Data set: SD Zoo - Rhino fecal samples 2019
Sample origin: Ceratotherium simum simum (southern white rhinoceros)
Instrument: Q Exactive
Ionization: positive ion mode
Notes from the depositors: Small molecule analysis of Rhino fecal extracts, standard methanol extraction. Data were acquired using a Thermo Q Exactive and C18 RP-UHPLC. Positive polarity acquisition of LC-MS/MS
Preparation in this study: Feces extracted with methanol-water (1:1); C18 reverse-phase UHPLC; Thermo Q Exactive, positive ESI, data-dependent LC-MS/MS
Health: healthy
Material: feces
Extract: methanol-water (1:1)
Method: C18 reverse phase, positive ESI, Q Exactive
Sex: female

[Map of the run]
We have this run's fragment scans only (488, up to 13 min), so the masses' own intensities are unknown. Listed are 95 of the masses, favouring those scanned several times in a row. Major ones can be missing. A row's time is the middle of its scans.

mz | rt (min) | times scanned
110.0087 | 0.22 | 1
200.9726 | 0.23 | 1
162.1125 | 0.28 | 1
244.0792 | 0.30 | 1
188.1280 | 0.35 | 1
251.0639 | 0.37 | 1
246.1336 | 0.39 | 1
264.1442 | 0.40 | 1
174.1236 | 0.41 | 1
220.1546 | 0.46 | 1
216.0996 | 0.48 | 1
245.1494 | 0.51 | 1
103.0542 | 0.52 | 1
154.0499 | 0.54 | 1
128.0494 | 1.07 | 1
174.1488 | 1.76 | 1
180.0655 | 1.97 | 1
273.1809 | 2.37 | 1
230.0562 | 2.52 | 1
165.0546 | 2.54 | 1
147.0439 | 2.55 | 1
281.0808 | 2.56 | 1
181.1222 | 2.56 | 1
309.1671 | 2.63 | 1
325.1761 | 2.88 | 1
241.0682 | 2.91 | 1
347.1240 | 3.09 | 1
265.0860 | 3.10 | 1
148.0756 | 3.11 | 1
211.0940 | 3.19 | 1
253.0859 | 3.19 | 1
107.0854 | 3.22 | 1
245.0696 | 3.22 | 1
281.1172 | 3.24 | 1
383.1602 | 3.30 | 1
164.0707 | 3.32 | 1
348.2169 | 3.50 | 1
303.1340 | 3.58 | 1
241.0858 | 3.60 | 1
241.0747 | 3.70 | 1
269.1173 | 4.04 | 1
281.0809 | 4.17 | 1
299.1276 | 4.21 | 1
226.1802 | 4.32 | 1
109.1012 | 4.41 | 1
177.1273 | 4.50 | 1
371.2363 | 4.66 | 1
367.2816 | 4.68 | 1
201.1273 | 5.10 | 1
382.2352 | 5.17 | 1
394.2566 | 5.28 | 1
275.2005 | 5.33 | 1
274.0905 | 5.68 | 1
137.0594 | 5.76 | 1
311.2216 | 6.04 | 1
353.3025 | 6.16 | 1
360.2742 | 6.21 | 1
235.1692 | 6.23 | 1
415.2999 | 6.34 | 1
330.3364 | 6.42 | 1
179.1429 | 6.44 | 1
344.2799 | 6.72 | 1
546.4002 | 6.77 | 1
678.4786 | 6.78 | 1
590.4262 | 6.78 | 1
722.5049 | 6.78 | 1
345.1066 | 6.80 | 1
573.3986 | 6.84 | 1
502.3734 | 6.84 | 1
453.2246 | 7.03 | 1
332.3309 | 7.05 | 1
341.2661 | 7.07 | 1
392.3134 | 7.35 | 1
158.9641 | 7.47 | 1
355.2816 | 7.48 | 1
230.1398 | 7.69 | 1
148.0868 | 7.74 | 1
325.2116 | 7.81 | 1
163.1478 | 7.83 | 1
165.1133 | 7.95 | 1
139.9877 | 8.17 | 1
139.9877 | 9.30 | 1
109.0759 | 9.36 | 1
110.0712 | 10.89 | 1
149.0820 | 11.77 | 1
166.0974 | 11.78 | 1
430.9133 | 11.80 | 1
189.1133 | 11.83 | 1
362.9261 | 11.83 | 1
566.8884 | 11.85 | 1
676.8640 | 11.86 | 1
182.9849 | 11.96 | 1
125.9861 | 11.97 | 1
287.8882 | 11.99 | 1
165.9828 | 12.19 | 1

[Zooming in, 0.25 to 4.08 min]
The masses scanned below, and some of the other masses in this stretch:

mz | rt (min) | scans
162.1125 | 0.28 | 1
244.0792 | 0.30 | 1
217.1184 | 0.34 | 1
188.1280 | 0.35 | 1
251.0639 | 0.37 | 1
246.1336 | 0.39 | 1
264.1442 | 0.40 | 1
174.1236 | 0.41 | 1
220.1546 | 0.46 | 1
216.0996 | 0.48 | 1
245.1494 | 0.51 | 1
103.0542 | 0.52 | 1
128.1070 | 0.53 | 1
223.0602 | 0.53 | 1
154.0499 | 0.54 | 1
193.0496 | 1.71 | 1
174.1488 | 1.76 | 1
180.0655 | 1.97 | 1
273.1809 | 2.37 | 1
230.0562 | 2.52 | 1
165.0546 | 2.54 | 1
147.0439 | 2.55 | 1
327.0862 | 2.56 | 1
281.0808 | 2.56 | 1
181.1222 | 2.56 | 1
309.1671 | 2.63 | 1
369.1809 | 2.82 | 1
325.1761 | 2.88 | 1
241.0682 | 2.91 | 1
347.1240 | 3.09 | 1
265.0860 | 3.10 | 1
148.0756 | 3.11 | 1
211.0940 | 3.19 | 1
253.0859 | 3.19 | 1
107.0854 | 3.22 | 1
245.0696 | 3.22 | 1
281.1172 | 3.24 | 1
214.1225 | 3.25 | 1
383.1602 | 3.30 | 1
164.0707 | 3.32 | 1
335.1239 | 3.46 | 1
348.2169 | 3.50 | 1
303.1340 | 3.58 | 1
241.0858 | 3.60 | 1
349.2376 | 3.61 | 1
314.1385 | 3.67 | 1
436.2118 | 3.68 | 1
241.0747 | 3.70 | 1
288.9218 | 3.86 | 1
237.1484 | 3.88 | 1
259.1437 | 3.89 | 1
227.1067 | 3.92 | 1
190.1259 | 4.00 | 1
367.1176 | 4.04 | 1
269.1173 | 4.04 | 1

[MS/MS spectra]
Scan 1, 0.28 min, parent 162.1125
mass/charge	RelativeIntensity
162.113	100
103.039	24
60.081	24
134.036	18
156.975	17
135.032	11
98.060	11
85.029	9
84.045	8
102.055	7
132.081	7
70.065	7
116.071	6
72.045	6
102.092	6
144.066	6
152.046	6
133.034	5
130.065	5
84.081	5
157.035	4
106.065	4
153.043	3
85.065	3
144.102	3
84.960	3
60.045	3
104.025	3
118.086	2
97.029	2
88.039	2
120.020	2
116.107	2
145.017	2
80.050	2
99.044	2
Composition C7H16NO3+; not identified further.

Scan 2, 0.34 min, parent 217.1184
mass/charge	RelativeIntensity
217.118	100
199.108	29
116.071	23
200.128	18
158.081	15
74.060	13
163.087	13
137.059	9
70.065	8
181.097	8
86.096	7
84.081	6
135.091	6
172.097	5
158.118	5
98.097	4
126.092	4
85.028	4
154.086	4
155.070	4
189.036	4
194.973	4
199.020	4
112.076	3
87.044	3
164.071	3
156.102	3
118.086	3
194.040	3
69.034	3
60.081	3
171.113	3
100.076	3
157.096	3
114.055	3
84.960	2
Likely formula C9H16N2O4 ([M+H]+, ion C9H17N2O4+). Likely class: Carboxylic acids and derivatives.

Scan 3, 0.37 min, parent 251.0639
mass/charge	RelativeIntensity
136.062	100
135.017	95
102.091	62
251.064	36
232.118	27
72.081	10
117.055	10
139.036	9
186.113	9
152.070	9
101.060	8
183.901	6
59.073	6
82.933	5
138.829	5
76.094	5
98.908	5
Tentative composition C9H12N2NaO5+.

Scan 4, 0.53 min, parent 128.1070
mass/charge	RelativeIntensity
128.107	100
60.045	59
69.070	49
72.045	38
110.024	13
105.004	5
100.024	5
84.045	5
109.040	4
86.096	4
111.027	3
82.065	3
Composition C7H14NO+; not identified further.

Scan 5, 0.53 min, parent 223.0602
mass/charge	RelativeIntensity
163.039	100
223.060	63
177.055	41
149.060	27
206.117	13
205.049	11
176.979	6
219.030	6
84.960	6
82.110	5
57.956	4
Neutral losses: H2O to 205.049, CH2O2 to 177.055, C2H4O2 to 163.039, C2H2O3 to 149.060. Likely formula C11H10O5 ([M+H]+, ion C11H11O5+).

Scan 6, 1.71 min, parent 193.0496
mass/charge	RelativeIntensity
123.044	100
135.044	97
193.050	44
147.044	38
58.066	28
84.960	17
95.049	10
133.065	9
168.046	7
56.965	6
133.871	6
Likely formula C10H8O4 ([M+H]+, ion C10H9O4+).

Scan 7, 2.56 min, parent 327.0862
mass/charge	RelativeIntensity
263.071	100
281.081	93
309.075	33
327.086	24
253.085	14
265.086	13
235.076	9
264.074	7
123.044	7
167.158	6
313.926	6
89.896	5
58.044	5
Likely formula C18H14O6 ([M+H]+, ion C18H15O6+).

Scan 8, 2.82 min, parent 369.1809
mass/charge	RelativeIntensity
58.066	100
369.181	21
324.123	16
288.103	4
Likely formula C21H24N2O4 ([M+H]+, ion C21H25N2O4+).

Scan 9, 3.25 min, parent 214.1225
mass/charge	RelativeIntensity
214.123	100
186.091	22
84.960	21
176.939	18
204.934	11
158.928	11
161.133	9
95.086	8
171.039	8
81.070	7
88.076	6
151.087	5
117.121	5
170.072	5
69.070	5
Neutral losses: C2H4 to 186.091. Tentative composition C14H16NO+. This scan alone may not settle the call.

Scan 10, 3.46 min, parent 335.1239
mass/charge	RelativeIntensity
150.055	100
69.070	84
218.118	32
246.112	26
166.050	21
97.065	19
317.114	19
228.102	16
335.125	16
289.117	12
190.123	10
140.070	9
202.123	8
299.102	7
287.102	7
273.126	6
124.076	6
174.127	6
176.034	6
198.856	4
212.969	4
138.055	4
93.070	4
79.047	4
Composition C16H19N2O6+; not identified further.

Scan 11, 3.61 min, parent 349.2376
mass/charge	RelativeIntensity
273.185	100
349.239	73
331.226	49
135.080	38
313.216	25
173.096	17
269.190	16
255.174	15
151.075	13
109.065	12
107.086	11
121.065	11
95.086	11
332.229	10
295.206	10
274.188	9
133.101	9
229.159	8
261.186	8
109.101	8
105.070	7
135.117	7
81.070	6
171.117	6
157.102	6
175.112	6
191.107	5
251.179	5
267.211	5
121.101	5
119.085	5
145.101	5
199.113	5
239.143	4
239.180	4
Composition C21H33O4+; not identified further.

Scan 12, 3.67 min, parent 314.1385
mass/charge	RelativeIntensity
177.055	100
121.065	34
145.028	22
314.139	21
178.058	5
Composition C18H20NO4+; not identified further. Likely class: Phenols.

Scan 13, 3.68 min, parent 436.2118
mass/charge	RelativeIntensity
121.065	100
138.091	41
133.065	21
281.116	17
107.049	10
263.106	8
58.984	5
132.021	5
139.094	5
Tentative composition C26H30NO5+.

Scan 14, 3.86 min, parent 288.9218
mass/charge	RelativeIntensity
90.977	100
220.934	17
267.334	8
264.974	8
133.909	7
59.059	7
Reads as inorganic or metal-containing ion.

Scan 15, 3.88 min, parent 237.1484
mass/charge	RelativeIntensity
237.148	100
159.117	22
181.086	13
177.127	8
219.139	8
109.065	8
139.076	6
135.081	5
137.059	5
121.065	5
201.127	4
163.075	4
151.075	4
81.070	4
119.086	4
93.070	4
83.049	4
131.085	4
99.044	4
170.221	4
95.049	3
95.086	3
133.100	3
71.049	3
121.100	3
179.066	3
Composition C14H21O3+; not identified further.

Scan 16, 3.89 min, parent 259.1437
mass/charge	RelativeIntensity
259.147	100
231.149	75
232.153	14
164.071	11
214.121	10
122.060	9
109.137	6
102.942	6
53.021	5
Neutral losses: CO to 231.149, CH3NO to 214.121. Low-mass fragments fit 122.060 C7H8NO+. Ranked ion formulas (unconfirmed): C15H19N2O2+, score 0.57. The first would be C15H18N2O2 as [M+H]+.

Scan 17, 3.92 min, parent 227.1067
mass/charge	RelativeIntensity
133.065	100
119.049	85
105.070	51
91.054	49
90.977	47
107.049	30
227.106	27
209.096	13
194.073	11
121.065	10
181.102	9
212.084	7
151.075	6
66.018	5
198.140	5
Composition C15H15O2+; not identified further. Likely class: Stilbenes.

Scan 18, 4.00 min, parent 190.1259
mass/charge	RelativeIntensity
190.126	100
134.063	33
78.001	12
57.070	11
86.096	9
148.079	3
Likely formula C9H19NOS ([M+H]+, ion C9H20NOS+).

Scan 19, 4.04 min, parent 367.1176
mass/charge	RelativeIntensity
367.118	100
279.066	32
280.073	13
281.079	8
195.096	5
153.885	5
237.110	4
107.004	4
Tentative composition C21H19O6+.

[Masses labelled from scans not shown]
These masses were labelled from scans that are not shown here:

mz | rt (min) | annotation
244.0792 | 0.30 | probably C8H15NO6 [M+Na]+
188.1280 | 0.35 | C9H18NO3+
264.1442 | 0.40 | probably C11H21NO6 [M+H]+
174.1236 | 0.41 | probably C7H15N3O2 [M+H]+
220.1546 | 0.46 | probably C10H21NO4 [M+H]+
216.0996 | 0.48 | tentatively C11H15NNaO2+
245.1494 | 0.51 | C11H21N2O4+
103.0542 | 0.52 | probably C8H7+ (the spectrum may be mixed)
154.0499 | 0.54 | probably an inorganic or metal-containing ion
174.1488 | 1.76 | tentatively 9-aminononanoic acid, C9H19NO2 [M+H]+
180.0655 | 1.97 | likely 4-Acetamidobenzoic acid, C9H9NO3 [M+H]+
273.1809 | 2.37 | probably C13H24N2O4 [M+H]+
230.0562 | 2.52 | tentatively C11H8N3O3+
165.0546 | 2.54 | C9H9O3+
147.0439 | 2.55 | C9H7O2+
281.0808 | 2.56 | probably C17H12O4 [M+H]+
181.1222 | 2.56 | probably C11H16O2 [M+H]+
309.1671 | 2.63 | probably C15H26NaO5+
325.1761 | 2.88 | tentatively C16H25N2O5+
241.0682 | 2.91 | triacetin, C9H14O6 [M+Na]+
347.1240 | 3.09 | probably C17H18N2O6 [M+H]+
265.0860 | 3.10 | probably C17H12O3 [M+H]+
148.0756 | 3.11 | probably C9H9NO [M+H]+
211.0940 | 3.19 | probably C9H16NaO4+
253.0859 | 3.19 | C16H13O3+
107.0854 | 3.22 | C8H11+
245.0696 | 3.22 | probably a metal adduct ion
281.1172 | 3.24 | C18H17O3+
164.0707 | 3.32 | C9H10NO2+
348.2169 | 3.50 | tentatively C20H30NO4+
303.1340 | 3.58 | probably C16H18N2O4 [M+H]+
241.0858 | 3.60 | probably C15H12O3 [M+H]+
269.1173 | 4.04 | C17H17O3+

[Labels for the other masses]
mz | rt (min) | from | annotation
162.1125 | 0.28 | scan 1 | C7H16NO3+
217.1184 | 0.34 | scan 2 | probably C9H16N2O4 [M+H]+
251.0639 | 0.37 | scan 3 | tentatively C9H12N2NaO5+
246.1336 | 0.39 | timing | probably [M+H-H2O]+ of the molecule that gives 264.1442 (C11H21NO6)
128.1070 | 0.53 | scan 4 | C7H14NO+
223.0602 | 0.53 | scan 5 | probably C11H10O5 [M+H]+
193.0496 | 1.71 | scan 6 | probably C10H8O4 [M+H]+
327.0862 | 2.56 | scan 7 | probably C18H14O6 [M+H]+
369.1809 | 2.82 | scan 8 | probably C21H24N2O4 [M+H]+
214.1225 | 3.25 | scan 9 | tentatively C14H16NO+
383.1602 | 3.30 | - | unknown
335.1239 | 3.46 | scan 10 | C16H19N2O6+
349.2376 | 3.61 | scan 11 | C21H33O4+
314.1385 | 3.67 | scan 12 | C18H20NO4+
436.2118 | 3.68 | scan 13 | tentatively C26H30NO5+
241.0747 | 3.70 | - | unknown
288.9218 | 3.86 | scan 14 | probably an inorganic or metal-containing ion
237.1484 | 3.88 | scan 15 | C14H21O3+
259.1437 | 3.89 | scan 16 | unknown
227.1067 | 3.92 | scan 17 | C15H15O2+
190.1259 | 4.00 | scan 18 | probably C9H19NOS [M+H]+
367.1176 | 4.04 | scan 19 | tentatively C21H19O6+

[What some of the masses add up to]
- At 0.40 min, 2 masses probably come from one molecule, C11H21NO6: 264.1442 [M+H]+ and 246.1336 [M+H-H2O]+.